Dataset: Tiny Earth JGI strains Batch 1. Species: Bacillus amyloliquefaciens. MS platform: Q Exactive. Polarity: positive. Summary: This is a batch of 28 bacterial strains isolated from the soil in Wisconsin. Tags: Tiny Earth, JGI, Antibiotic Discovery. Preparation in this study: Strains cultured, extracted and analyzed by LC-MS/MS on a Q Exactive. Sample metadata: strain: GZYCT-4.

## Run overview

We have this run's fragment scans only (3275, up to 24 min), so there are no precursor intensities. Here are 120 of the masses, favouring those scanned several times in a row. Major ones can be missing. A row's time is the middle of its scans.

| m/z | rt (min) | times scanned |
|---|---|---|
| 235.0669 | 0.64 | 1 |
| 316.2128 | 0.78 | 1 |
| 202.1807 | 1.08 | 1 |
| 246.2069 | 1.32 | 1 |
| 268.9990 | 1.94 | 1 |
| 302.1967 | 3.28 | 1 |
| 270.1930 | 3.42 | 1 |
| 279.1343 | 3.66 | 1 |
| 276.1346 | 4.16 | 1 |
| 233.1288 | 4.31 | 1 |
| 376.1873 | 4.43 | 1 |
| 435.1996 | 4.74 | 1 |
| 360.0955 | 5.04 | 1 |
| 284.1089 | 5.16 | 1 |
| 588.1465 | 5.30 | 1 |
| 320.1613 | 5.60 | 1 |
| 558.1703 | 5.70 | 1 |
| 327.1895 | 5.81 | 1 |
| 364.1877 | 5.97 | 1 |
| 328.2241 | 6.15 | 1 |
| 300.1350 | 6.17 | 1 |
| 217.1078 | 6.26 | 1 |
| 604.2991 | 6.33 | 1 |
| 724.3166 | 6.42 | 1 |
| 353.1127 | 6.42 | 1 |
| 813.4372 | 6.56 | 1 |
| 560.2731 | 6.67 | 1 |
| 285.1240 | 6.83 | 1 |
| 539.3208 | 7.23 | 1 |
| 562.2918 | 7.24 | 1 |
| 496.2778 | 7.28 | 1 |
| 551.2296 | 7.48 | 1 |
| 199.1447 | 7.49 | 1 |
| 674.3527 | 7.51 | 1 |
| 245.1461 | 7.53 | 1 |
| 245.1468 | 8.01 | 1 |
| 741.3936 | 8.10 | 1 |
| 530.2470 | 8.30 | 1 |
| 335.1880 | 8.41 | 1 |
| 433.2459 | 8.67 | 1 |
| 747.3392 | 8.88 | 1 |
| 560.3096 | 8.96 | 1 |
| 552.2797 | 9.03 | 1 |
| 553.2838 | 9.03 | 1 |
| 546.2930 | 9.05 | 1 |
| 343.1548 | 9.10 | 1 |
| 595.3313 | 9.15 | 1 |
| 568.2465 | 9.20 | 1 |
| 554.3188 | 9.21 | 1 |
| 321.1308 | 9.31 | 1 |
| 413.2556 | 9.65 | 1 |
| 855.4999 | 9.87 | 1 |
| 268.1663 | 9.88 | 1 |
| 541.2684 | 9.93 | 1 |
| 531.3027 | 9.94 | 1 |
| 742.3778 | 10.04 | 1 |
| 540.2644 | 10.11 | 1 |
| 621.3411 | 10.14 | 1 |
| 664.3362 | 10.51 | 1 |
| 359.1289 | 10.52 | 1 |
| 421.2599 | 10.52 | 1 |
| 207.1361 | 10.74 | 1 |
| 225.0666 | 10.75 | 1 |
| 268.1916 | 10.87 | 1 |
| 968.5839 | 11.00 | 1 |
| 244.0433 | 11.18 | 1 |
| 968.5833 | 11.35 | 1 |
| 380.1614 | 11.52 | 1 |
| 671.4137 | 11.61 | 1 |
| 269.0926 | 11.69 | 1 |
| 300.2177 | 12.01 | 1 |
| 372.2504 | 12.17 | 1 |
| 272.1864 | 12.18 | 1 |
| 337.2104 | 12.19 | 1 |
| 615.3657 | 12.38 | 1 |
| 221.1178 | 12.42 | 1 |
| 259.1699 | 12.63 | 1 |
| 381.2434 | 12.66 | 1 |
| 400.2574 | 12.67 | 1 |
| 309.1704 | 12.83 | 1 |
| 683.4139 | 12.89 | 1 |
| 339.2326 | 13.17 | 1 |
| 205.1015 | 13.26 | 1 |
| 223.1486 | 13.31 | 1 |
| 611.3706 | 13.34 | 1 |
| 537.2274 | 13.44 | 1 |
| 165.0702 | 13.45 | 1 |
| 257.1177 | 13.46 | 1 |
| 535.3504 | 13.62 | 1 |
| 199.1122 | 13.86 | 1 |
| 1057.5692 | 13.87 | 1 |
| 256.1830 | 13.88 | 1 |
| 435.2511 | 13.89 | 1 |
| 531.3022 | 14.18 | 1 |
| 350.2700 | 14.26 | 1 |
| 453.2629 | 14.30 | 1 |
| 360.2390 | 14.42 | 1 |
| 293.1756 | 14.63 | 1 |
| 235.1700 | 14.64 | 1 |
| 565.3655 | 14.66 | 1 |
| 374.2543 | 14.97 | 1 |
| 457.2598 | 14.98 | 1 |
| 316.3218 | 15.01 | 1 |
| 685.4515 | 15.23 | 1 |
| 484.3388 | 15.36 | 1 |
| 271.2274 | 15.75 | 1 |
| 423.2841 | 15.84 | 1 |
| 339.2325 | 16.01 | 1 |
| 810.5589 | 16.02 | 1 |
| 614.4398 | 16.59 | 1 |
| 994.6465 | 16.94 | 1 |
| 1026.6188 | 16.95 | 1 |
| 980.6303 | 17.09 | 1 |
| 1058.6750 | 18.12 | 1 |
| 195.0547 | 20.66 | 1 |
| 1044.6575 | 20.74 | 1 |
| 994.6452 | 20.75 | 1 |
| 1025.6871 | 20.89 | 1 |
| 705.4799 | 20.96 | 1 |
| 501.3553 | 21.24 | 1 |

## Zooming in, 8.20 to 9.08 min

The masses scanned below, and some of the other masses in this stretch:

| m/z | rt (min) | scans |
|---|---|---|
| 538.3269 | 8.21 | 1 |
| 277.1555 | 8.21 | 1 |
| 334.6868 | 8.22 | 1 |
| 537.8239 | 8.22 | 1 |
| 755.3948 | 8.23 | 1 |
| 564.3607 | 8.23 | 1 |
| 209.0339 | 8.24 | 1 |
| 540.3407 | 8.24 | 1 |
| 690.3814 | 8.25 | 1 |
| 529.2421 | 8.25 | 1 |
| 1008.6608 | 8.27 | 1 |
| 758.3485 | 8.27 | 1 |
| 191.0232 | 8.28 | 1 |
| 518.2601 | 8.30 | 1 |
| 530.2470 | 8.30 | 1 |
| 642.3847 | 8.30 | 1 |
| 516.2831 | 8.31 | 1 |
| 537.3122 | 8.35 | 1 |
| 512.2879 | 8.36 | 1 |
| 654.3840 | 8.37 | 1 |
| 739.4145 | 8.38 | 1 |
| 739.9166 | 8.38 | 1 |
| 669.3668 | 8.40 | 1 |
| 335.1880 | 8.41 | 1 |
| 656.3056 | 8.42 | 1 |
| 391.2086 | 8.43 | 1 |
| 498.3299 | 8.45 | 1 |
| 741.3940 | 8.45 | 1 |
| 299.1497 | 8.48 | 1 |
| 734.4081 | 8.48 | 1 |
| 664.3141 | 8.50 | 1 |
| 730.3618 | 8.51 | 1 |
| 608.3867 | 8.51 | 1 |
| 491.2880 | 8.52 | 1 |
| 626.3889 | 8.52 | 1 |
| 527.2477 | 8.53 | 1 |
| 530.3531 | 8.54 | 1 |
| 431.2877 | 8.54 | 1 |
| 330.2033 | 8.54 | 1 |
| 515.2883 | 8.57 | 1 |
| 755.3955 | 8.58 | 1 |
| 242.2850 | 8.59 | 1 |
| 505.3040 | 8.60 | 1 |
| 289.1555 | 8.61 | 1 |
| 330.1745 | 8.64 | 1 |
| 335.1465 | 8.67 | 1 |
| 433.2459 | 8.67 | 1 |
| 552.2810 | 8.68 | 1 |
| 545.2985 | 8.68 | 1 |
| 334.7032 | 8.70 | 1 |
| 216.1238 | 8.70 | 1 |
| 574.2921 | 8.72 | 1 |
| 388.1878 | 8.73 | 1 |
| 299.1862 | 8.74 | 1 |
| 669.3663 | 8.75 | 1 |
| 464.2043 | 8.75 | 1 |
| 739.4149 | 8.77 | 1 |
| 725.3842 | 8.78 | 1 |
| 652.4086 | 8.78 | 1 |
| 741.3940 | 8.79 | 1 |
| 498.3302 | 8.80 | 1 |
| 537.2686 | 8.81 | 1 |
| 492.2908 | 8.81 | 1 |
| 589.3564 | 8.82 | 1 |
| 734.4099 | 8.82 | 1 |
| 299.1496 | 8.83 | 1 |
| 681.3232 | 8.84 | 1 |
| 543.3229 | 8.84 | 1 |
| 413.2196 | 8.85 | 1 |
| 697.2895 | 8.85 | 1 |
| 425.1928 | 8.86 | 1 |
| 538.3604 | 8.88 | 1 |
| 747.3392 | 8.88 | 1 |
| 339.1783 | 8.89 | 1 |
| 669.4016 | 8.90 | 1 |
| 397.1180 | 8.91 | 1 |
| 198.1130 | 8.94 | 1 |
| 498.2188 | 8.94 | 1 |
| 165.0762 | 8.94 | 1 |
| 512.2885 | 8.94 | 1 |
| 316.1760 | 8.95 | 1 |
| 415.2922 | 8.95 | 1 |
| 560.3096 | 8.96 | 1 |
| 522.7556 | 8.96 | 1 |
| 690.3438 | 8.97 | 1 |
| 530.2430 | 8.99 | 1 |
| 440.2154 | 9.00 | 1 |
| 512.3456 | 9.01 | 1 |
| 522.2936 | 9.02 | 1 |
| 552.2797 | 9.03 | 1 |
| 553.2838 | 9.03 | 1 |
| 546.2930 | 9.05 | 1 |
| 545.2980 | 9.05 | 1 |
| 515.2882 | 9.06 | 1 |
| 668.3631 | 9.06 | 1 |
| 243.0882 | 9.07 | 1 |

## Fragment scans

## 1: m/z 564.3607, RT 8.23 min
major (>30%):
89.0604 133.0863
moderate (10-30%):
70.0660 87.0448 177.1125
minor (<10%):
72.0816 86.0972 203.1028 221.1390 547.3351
Composition C24H54NO13+; not identified further. Likely class: Organooxygen compounds.
Annotated peaks:
- m/z 547.3351 C24H51O13+ loss of NH3
- m/z 221.1390 C10H21O5+
- m/z 177.1125 C8H17O4+
- m/z 133.0863 C6H13O3+
- m/z 89.0604 C4H9O2+
- m/z 87.0448 C4H7O2+

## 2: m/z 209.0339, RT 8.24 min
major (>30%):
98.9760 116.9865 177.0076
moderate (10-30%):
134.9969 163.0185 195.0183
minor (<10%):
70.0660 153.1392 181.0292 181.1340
Likely calcium adduct ion: CaC5H13O6+.

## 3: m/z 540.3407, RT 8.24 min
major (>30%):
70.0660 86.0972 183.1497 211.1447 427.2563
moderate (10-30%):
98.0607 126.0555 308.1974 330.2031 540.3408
[M+H]+ of C26H45N5O7; a weak lead is CCC(C)C(N)C(=O)N1CCCC1C(=O)N1CCCC1C(=O)NC(CC(C)C)C(=O)NC(C(=O)O)C(C)O or something close to it.
Annotated peaks:
- m/z 540.3408 precursor
- m/z 427.2563 C20H35N4O6+ loss of C6H11NO
- m/z 330.2031 C15H28N3O5+
- m/z 308.1974 C16H26N3O3+
- m/z 211.1447 C11H19N2O2+
- m/z 183.1497 C10H19N2O+
- m/z 126.0555 C6H8NO2+
- m/z 98.0607 C5H8NO+
- m/z 86.0972 C5H12N+
- m/z 70.0660 C4H8N+
Structure candidates for C26H45N5O7 [M+H]+, most likely first:
- CCC(C)C(N)C(=O)N1CCCC1C(=O)N1CCCC1C(=O)NC(CC(C)C)C(=O)NC(C(=O)O)C(C)O 0.28
- CCC(C)C(N)C(=O)N1CCCC1C(=O)N1CCCC1C(=O)NC(C(=O)NC(C(=O)O)C(C)O)C(C)CC (in silico) 0.03
- CC(C)CC(N)C(=O)N1CCCC1C(=O)N1CCCC1C(=O)NC(CC(C)C)C(=O)NC(C(=O)O)C(C)O (in silico) 0.03
- not listed 0.66

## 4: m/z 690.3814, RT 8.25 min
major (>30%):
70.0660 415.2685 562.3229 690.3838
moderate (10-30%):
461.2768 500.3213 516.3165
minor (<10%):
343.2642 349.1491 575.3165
[M+Na]+ of C31H53N7O9; a weak lead is CCC(C)C(N)C(=O)N1CCCC1C(=O)N1CCCC1C(=O)NC(CC(C)C)C(=O)NC(C(=O)NC(CCC(N)=O)C(=O)O)C(C)O or something close to it. Likely class: Polypeptides. Another ion of the same compound would help confirm this.
Annotated peaks:
- m/z 690.3838 precursor
- m/z 343.2642 C23H35O2+
- m/z 70.0660 C4H8N+

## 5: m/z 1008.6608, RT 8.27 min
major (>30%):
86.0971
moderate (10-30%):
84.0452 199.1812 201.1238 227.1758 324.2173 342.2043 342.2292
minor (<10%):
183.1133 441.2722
C51H90N7O13+; most likely C51H89N7O13 as [M+H]+. No structure assigned. Likely class: Peptidomimetics.
Annotated peaks:
- m/z 324.2173 C18H30NO4+
- m/z 227.1758 C12H23N2O2+
- m/z 201.1238 C9H17N2O3+
- m/z 199.1812 C11H23N2O+
- m/z 183.1133 C9H15N2O2+
- m/z 86.0971 C5H12N+
- m/z 84.0452 C4H6NO+

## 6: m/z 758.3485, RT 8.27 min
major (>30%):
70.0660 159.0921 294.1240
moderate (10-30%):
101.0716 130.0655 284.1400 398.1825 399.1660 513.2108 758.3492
C34H48N9O11+; most likely C34H47N9O11 as [M+H]+. No structure assigned.
Annotated peaks:
- m/z 758.3492 precursor
- m/z 399.1660 C19H27O9+
- m/z 398.1825 C19H28NO8+
- m/z 294.1240 C17H16N3O2+
- m/z 284.1400 C16H18N3O2+
- m/z 159.0921 C10H11N2+
- m/z 130.0655 C9H8N+
- m/z 101.0716 C4H9N2O+
- m/z 70.0660 C4H8N+

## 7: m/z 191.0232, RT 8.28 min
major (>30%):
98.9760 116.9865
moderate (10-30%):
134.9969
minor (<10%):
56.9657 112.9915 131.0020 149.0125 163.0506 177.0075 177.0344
Likely calcium adduct ion: CaC5H11O5+.

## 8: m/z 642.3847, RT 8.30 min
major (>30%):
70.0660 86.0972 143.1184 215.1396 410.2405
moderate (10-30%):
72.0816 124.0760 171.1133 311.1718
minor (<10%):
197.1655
By mass alone: 171.1133 C8H15N2O2+, 143.1184 C7H15N2O+, 124.0760 C7H10NO+, 86.0972 C5H12N+, 72.0816 C4H10N+. Possible markers: 86.0972 (leucine or isoleucine immonium).

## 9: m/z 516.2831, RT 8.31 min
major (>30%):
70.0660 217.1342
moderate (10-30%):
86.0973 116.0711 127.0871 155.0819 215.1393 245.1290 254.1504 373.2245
C26H38N5O6+; most likely C26H37N5O6 as [M+H]+. No structure assigned.
Annotated peaks:
- m/z 373.2245 C20H29N4O3+ loss of C6H9NO3
- m/z 254.1504 C12H20N3O3+
- m/z 245.1290 C14H17N2O2+
- m/z 217.1342 C13H17N2O+
- m/z 215.1393 C10H19N2O3+
- m/z 155.0819 C7H11N2O2+
- m/z 127.0871 C6H11N2O+
- m/z 116.0711 C5H10NO2+
- m/z 86.0973 C5H12N+
- m/z 70.0660 C4H8N+

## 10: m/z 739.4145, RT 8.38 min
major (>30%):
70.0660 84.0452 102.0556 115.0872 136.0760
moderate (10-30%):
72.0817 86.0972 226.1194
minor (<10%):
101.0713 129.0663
By mass alone: 136.0760 C8H10NO+, 115.0872 C5H11N2O+, 102.0556 C4H8NO2+, 86.0972 C5H12N+, 84.0452 C4H6NO+. Possible markers: 136.0760 (tyrosine immonium), 86.0972 (leucine or isoleucine immonium), 84.0452 (glutamate or glutamine fragment).

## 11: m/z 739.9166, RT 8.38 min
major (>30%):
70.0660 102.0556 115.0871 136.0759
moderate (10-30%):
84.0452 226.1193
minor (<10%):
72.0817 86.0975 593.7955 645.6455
By mass alone: 136.0759 C8H10NO+, 115.0871 C5H11N2O+, 102.0556 C4H8NO2+, 84.0452 C4H6NO+. Possible markers: 136.0759 (tyrosine immonium).

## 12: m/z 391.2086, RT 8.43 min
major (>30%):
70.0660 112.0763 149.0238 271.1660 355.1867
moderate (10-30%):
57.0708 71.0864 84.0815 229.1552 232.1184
C17H31N2O8+; most likely C17H30N2O8 as [M+H]+. No structure assigned.
Annotated peaks:
- m/z 355.1867 C17H27N2O6+ loss of 2 H2O
- m/z 271.1660 C13H23N2O4+ loss of C4H8O4
- m/z 232.1184 C10H18NO5+ loss of C7H13NO3
- m/z 229.1552 C11H21N2O3+ loss of C6H10O5
- m/z 149.0238 C8H5O3+
- m/z 112.0763 C6H10NO+
- m/z 84.0815 C5H10N+
- m/z 71.0864 C5H11+
- m/z 70.0660 C4H8N+
- m/z 57.0708 C4H9+

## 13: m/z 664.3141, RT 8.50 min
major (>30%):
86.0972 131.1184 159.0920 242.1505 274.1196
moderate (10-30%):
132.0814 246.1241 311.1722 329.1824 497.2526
C30H46N7O8S+; most likely C30H45N7O8S as [M+H]+. No structure assigned.
Annotated peaks:
- m/z 497.2526 C25H33N6O5+ loss of C5H13NO3S
- m/z 329.1824 C14H25N4O5+
- m/z 246.1241 C13H16N3O2+
- m/z 242.1505 C11H20N3O3+
- m/z 159.0920 C10H11N2+
- m/z 132.0814 C9H10N+
- m/z 131.1184 C6H15N2O+
- m/z 86.0972 C5H12N+
Structure candidates for C30H45N7O8S [M+H]+, most likely first:
- CSCCC(NC(=O)C(Cc1c[nH]c2ccccc12)NC(=O)C(CO)NC(=O)C(CCC(N)=O)NC(=O)C(N)CC(C)C)C(=O)O (in silico) 0.21
- not listed 0.79

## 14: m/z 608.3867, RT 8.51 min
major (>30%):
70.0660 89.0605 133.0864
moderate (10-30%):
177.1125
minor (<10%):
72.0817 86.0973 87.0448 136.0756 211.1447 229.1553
Composition C26H58NO14+; not identified further. Likely class: Organooxygen compounds.
Annotated peaks:
- m/z 177.1125 C8H17O4+
- m/z 133.0864 C6H13O3+
- m/z 89.0605 C4H9O2+
- m/z 87.0448 C4H7O2+

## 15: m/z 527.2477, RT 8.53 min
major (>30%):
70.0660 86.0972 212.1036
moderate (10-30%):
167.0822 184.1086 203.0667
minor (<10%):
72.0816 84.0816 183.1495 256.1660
C22H35N6O9+; most likely C22H34N6O9 as [M+H]+. No structure assigned.
Annotated peaks:
- m/z 256.1660 C12H22N3O3+
- m/z 212.1036 C9H14N3O3+
- m/z 203.0667 C7H11N2O5+
- m/z 184.1086 C8H14N3O2+
- m/z 183.1495 C10H19N2O+
- m/z 167.0822 C8H11N2O2+
- m/z 86.0972 C5H12N+
- m/z 84.0816 C5H10N+
- m/z 72.0816 C4H10N+
- m/z 70.0660 C4H8N+

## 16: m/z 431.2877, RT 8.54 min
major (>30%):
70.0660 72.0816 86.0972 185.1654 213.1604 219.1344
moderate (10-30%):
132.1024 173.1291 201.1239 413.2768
C20H39N4O6+; most likely C20H38N4O6 as [M+H]+. No structure assigned. Likely class: Polypeptides.
Annotated peaks:
- m/z 413.2768 C20H37N4O5+ loss of H2O
- m/z 219.1344 C9H19N2O4+
- m/z 213.1604 C11H21N2O2+
- m/z 201.1239 C9H17N2O3+
- m/z 185.1654 C10H21N2O+
- m/z 173.1291 C8H17N2O2+
- m/z 132.1024 C6H14NO2+
- m/z 86.0972 C5H12N+
- m/z 72.0816 C4H10N+
- m/z 70.0660 C4H8N+

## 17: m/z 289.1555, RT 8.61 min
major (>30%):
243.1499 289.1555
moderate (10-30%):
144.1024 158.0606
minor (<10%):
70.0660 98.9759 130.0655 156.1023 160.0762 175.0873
C16H21N2O3+; most likely C16H20N2O3 as [M+H]+. No structure assigned.
Annotated peaks:
- m/z 289.1555 precursor
- m/z 243.1499 C15H19N2O+ loss of CH2O2
- m/z 175.0873 C10H11N2O+ loss of C6H10O2
- m/z 160.0762 C10H10NO+ loss of C6H11NO2
- m/z 158.0606 C10H8NO+ loss of C6H13NO2
- m/z 156.1023 C8H14NO2+ loss of C8H7NO
- m/z 144.1024 C7H14NO2+ loss of C9H7NO
- m/z 130.0655 C9H8N+ loss of C7H13NO3
- m/z 70.0660 C4H8N+

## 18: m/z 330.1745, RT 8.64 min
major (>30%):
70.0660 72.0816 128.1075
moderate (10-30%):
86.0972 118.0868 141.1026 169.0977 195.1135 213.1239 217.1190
By mass alone: 141.1026 C7H13N2O+, 128.1075 C7H14NO+, 118.0868 C5H12NO2+, 86.0972 C5H12N+. Possible markers: 86.0972 (leucine or isoleucine immonium).

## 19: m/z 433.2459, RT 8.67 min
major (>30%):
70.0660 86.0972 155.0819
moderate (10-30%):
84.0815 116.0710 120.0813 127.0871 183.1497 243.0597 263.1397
C22H33N4O5+; most likely C22H32N4O5 as [M+H]+. No structure assigned.
Annotated peaks:
- m/z 263.1397 C14H19N2O3+ loss of C8H14N2O2
- m/z 183.1497 C10H19N2O+
- m/z 155.0819 C7H11N2O2+
- m/z 127.0871 C6H11N2O+
- m/z 120.0813 C8H10N+
- m/z 116.0710 C5H10NO2+
- m/z 86.0972 C5H12N+
- m/z 84.0815 C5H10N+
- m/z 70.0660 C4H8N+

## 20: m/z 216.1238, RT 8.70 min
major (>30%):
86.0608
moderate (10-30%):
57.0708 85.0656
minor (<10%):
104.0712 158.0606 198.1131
C10H18NO4+; most likely C10H17NO4 as [M+H]+. No structure assigned. Likely class: Carboxylic acids and derivatives.
Annotated peaks:
- m/z 86.0608 C4H8NO+ loss of C6H10O3
- m/z 85.0656 C5H9O+ loss of C5H9NO3
- m/z 57.0708 C4H9+ loss of C6H9NO4
Structure candidates for C10H17NO4 [M+H]+, most likely first:
- CC(C)CC(=O)C(=O)NCCCC(=O)O (in silico) 0.09
- CCC(C)C(=O)C(=O)NCCCC(=O)O (in silico) 0.07
- not listed 0.84

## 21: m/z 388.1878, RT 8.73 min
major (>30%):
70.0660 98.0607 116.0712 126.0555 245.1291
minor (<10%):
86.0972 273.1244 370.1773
C20H26N3O5+; most likely C20H25N3O5 as [M+H]+. No structure assigned.
Annotated peaks:
- m/z 273.1244 C15H17N2O3+ loss of C5H9NO2
- m/z 245.1291 C14H17N2O2+ loss of C6H9NO3
- m/z 126.0555 C6H8NO2+
- m/z 116.0712 C5H10NO2+
- m/z 98.0607 C5H8NO+
- m/z 86.0972 C5H12N+
- m/z 70.0660 C4H8N+
Structure candidates for C20H25N3O5 [M+H]+, most likely first:
- O=CN1CCCC1C(=O)NC(Cc1ccccc1)C(=O)N1CCCC1C(=O)O (in silico) 0.20
- O=C1CCN(C(=O)NC(Cc2ccccc2)C(=O)N2CCCC2C(=O)O)CC1 0.03
- not listed 0.77

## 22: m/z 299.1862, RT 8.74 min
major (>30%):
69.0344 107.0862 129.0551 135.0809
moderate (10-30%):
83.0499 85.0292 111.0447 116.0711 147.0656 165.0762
Ion formula probably C16H27O5+. The call may need more than this one scan.
Annotated peaks:
- m/z 165.0762 C6H13O5+ loss of C10H14
- m/z 147.0656 C6H11O4+ loss of C10H16O
- m/z 135.0809 C9H11O+ loss of C7H16O4
- m/z 129.0551 C6H9O3+ loss of C10H18O2
- m/z 111.0447 C6H7O2+ loss of C10H20O3
- m/z 107.0862 C8H11+ loss of C8H16O5
- m/z 85.0292 C4H5O2+
- m/z 83.0499 C5H7O+
- m/z 69.0344 C4H5O+

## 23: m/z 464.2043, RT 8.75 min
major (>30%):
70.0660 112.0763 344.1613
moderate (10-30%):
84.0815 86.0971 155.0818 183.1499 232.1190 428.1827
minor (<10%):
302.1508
Ion formula probably C22H30N3O8+.
Annotated peaks:
- m/z 428.1827 C22H26N3O6+ loss of 2 H2O
- m/z 344.1613 C18H22N3O4+ loss of C4H8O4
- m/z 302.1508 C16H20N3O3+ loss of C6H10O5
- m/z 232.1190 C10H18NO5+
- m/z 183.1499 C10H19N2O+
- m/z 155.0818 C7H11N2O2+
- m/z 112.0763 C6H10NO+
- m/z 86.0971 C5H12N+
- m/z 84.0815 C5H10N+
- m/z 70.0660 C4H8N+

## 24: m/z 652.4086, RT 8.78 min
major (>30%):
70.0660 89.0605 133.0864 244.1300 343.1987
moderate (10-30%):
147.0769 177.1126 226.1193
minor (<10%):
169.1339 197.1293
By mass alone: 169.1339 C9H17N2O+, 147.0769 C5H11N2O3+, 133.0864 C6H13O3+, 89.0605 C4H9O2+. Possible markers: 133.0864 (polyethylene glycol unit), 89.0605 (polyethylene glycol unit).

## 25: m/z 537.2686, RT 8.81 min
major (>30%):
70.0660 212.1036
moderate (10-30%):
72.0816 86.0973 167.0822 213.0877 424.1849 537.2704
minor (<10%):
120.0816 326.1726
C24H37N6O8+; most likely C24H36N6O8 as [M+H]+. No structure assigned.
Annotated peaks:
- m/z 537.2704 precursor
- m/z 424.1849 C18H26N5O7+ loss of C6H11NO
- m/z 326.1726 C15H24N3O5+
- m/z 213.0877 C9H13N2O4+
- m/z 212.1036 C9H14N3O3+
- m/z 167.0822 C8H11N2O2+
- m/z 120.0816 C8H10N+
- m/z 86.0973 C5H12N+
- m/z 72.0816 C4H10N+
- m/z 70.0660 C4H8N+

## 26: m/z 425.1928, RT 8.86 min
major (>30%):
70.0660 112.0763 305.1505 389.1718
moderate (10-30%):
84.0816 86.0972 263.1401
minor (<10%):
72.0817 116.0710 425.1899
C20H29N2O8+; most likely C20H28N2O8 as [M+H]+. No structure assigned.
Annotated peaks:
- m/z 425.1899 precursor
- m/z 389.1718 C20H25N2O6+ loss of 2 H2O
- m/z 305.1505 C16H21N2O4+ loss of C4H8O4
- m/z 263.1401 C14H19N2O3+ loss of C6H10O5
- m/z 116.0710 C5H10NO2+
- m/z 112.0763 C6H10NO+
- m/z 86.0972 C5H12N+
- m/z 84.0816 C5H10N+
- m/z 72.0817 C4H10N+
- m/z 70.0660 C4H8N+
Structure candidates for C20H28N2O8 [M+H]+, most likely first:
- O=C(O)C(Cc1ccccc1)NC(=O)C1CCCN1CC1(O)OC(CO)C(O)C1O (in silico) 0.12
- O=C(O)C(Cc1ccccc1)NC(=O)C1CCCN1C1OC(CO)C(O)C(O)C1O (in silico) 0.04
- not listed 0.84

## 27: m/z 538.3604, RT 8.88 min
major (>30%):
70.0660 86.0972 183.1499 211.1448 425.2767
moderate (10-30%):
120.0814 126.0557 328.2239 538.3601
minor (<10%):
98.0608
C27H48N5O6+; most likely C27H47N5O6 as [M+H]+. No structure assigned.
Annotated peaks:
- m/z 538.3601 precursor
- m/z 425.2767 C21H37N4O5+ loss of C6H11NO
- m/z 328.2239 C16H30N3O4+
- m/z 211.1448 C11H19N2O2+
- m/z 183.1499 C10H19N2O+
- m/z 126.0557 C6H8NO2+
- m/z 120.0814 C8H10N+
- m/z 98.0608 C5H8NO+
- m/z 86.0972 C5H12N+
- m/z 70.0660 C4H8N+

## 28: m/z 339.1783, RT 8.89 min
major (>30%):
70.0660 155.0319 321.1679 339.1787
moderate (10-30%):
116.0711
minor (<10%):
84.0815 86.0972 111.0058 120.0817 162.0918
Neutral losses: H2O to 321.1679. By mass alone: 120.0817 C8H10N+, 116.0711 C5H10NO2+, 86.0972 C5H12N+, 84.0815 C5H10N+.

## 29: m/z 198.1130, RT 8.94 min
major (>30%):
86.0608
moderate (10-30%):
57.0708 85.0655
Composition C10H16NO3+; not identified further.
Annotated peaks:
- m/z 86.0608 C4H8NO+ loss of C6H8O2
- m/z 85.0655 C5H9O+ loss of C5H7NO2
- m/z 57.0708 C4H9+ loss of C6H7NO3

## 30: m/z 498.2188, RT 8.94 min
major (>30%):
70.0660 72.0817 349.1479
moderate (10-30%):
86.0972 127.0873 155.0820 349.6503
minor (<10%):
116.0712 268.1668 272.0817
By mass alone: 155.0820 C7H11N2O2+, 127.0873 C6H11N2O+, 116.0712 C5H10NO2+, 86.0972 C5H12N+. Possible markers: 86.0972 (leucine or isoleucine immonium).

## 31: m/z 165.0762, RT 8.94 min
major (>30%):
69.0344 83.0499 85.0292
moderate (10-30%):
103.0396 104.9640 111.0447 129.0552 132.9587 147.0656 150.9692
Composition C6H13O5+; not identified further.
Annotated peaks:
- m/z 147.0656 C6H11O4+ loss of H2O
- m/z 129.0552 C6H9O3+ loss of 2 H2O
- m/z 111.0447 C6H7O2+ loss of 3 H2O
- m/z 103.0396 C4H7O3+ loss of C2H6O2
- m/z 85.0292 C4H5O2+
- m/z 83.0499 C5H7O+
- m/z 69.0344 C4H5O+

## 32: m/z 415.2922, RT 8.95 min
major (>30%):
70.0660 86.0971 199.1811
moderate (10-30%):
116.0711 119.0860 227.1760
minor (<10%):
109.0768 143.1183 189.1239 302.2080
C20H39N4O5+; most likely C20H38N4O5 as [M+H]+. No structure assigned.
Annotated peaks:
- m/z 302.2080 C14H28N3O4+ loss of C6H11NO
- m/z 227.1760 C12H23N2O2+ loss of C8H16N2O3
- m/z 199.1811 C11H23N2O+
- m/z 189.1239 C8H17N2O3+
- m/z 143.1183 C7H15N2O+
- m/z 119.0860 C9H11+
- m/z 116.0711 C5H10NO2+
- m/z 109.0768 C6H9N2+
- m/z 86.0971 C5H12N+
- m/z 70.0660 C4H8N+

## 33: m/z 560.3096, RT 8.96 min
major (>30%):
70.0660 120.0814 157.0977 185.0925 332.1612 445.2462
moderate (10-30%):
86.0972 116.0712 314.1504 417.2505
C28H42N5O7+; most likely C28H41N5O7 as [M+H]+. No structure assigned.
Annotated peaks:
- m/z 445.2462 C23H33N4O5+ loss of C5H9NO2
- m/z 417.2505 C22H33N4O4+ loss of C6H9NO3
- m/z 332.1612 C17H22N3O4+
- m/z 314.1504 C17H20N3O3+
- m/z 185.0925 C8H13N2O3+
- m/z 157.0977 C7H13N2O2+
- m/z 120.0814 C8H10N+
- m/z 116.0712 C5H10NO2+
- m/z 86.0972 C5H12N+
- m/z 70.0660 C4H8N+

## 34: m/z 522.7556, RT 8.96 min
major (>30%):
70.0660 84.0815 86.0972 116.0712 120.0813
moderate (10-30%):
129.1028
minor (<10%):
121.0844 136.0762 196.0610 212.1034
By mass alone: 136.0762 C8H10NO+, 129.1028 C6H13N2O+, 120.0813 C8H10N+, 116.0712 C5H10NO2+, 86.0972 C5H12N+, 84.0815 C5H10N+. Possible markers: 120.0813 (phenylalanine immonium), 86.0972 (leucine or isoleucine immonium), 84.0815 (lysine or pipecolate immonium).

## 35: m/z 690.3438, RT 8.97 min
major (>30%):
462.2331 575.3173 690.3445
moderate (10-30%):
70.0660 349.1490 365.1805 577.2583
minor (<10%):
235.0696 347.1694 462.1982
C30H49N7NaO10+; most likely C30H49N7O10 as [M+Na]+. No structure assigned.
Annotated peaks:
- m/z 690.3445 precursor
- m/z 575.3173 C26H44N6NaO7+ loss of C4H5NO3
- m/z 462.1982 C19H29N5NaO7+
- m/z 235.0696 C9H12N2NaO4+
- m/z 70.0660 C4H8N+

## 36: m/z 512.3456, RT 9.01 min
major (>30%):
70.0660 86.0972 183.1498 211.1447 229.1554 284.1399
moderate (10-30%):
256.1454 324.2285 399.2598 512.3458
C25H46N5O6+; most likely C25H45N5O6 as [M+H]+. No structure assigned.
Annotated peaks:
- m/z 512.3458 precursor
- m/z 324.2285 C17H30N3O3+ loss of C8H16N2O3
- m/z 256.1454 C15H18N3O+
- m/z 229.1554 C11H21N2O3+
- m/z 211.1447 C11H19N2O2+
- m/z 183.1498 C10H19N2O+
- m/z 86.0972 C5H12N+
- m/z 70.0660 C4H8N+

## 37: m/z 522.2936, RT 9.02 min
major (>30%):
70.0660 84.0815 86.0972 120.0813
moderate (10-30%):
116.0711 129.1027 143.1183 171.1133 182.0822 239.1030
By mass alone: 171.1133 C8H15N2O2+, 143.1183 C7H15N2O+, 129.1027 C6H13N2O+, 120.0813 C8H10N+, 116.0711 C5H10NO2+, 86.0972 C5H12N+, 84.0815 C5H10N+. Possible markers: 120.0813 (phenylalanine immonium), 86.0972 (leucine or isoleucine immonium), 84.0815 (lysine or pipecolate immonium).

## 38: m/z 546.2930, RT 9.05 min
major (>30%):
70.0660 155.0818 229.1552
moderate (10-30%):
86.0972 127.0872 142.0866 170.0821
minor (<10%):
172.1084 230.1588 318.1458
C27H40N5O7+; most likely C27H39N5O7 as [M+H]+. No structure assigned.
Annotated peaks:
- m/z 318.1458 C16H20N3O4+
- m/z 229.1552 C11H21N2O3+
- m/z 172.1084 C7H14N3O2+
- m/z 170.0821 C8H12NO3+
- m/z 155.0818 C7H11N2O2+
- m/z 142.0866 C7H12NO2+
- m/z 127.0872 C6H11N2O+
- m/z 86.0972 C5H12N+
- m/z 70.0660 C4H8N+

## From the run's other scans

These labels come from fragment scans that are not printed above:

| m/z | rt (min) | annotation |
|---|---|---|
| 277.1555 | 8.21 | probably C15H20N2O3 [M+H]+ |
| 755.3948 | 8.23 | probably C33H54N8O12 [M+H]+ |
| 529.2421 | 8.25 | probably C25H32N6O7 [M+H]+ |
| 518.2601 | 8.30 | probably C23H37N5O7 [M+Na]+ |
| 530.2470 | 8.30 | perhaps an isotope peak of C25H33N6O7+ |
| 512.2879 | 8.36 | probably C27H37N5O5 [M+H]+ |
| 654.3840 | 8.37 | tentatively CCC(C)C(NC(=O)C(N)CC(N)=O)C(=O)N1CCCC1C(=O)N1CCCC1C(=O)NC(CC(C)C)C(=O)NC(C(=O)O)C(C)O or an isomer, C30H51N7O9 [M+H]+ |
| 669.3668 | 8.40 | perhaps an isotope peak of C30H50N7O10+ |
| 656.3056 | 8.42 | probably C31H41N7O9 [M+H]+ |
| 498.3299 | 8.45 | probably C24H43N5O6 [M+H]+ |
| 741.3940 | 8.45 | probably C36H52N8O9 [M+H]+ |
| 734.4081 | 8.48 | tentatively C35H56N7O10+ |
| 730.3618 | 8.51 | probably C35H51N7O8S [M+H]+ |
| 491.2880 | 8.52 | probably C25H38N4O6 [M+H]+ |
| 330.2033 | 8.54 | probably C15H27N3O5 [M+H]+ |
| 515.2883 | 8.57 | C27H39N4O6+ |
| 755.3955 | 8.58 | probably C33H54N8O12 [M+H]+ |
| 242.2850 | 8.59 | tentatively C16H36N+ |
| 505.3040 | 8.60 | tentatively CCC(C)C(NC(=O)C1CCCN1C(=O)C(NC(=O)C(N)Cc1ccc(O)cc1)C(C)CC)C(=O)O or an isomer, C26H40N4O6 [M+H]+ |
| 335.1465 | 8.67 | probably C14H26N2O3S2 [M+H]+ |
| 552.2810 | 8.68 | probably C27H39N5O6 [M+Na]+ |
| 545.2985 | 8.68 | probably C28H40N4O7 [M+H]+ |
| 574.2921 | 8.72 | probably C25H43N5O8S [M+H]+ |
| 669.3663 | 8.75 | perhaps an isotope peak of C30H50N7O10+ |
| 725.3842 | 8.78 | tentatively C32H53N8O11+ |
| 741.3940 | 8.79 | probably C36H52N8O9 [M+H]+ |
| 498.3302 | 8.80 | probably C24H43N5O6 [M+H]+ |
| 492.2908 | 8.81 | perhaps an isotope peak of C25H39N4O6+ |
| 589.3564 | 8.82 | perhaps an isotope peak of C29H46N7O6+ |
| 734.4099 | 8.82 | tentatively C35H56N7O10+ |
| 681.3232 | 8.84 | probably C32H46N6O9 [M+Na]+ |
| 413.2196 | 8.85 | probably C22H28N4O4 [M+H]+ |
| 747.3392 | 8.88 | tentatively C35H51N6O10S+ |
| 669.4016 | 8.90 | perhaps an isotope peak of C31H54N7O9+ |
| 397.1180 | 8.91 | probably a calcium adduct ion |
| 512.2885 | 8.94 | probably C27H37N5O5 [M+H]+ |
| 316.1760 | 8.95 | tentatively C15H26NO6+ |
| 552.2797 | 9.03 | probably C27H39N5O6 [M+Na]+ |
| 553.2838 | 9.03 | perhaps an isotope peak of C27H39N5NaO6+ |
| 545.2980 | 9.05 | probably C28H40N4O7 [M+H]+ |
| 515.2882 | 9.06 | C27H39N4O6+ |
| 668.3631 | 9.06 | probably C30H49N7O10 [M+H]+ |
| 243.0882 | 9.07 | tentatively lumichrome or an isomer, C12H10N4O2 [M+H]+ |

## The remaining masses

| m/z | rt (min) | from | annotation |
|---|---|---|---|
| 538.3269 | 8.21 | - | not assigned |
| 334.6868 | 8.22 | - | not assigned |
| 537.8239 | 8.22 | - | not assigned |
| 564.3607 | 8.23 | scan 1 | C24H54NO13+ |
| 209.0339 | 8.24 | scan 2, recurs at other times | probably a calcium adduct ion (perhaps background, or a peak's tail) |
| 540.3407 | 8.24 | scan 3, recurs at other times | tentatively CCC(C)C(N)C(=O)N1CCCC1C(=O)N1CCCC1C(=O)NC(CC(C)C)C(=O)NC(C(=O)O)C(C)O or an isomer, C26H45N5O7 [M+H]+ (perhaps background, or a peak's tail) |
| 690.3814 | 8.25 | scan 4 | tentatively CCC(C)C(N)C(=O)N1CCCC1C(=O)N1CCCC1C(=O)NC(CC(C)C)C(=O)NC(C(=O)NC(CCC(N)=O)C(=O)O)C(C)O or an isomer, C31H53N7O9 [M+Na]+ |
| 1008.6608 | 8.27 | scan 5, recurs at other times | probably C51H89N7O13 [M+H]+ (perhaps background, or a peak's tail) |
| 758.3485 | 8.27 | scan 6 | probably C34H47N9O11 [M+H]+ |
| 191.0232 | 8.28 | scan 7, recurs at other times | probably a calcium adduct ion (perhaps background, or a peak's tail) |
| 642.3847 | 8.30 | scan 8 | not assigned |
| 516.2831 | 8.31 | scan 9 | probably C26H37N5O6 [M+H]+ |
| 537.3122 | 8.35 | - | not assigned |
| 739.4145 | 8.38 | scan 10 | not assigned |
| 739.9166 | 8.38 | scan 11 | not assigned |
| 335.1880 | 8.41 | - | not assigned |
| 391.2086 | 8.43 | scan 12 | probably C17H30N2O8 [M+H]+ |
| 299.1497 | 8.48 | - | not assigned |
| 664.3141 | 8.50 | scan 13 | probably C30H45N7O8S [M+H]+ |
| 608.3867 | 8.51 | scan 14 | C26H58NO14+ |
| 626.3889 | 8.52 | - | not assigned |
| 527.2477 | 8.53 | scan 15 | probably C22H34N6O9 [M+H]+ |
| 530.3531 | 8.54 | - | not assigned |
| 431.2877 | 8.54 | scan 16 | probably C20H38N4O6 [M+H]+ |
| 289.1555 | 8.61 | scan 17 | probably C16H20N2O3 [M+H]+ |
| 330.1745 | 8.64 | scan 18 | not assigned |
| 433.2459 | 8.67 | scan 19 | probably C22H32N4O5 [M+H]+ |
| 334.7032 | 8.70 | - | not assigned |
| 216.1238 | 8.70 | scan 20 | probably C10H17NO4 [M+H]+ |
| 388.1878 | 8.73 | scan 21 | probably C20H25N3O5 [M+H]+ |
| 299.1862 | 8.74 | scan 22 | tentatively C16H27O5+ |
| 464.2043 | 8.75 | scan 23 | tentatively C22H30N3O8+ |
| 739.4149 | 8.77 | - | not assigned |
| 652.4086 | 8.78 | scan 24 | not assigned |
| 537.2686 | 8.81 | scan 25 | probably C24H36N6O8 [M+H]+ |
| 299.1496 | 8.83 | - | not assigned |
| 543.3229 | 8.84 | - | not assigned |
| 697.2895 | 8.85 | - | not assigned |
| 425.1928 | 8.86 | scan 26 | probably C20H28N2O8 [M+H]+ |
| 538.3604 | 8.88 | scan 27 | probably C27H47N5O6 [M+H]+ |
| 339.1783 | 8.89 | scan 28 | not assigned |
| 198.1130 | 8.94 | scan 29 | C10H16NO3+ |
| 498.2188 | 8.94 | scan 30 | not assigned |
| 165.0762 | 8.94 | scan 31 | C6H13O5+ |
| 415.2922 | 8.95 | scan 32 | probably C20H38N4O5 [M+H]+ |
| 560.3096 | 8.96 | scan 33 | probably C28H41N5O7 [M+H]+ |
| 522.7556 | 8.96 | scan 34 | not assigned |
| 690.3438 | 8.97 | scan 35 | probably C30H49N7O10 [M+Na]+ |
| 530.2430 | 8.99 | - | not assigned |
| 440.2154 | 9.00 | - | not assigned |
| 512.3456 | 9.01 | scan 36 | probably C25H45N5O6 [M+H]+ |
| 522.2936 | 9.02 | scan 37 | not assigned |
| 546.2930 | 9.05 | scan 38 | probably C27H39N5O7 [M+H]+ |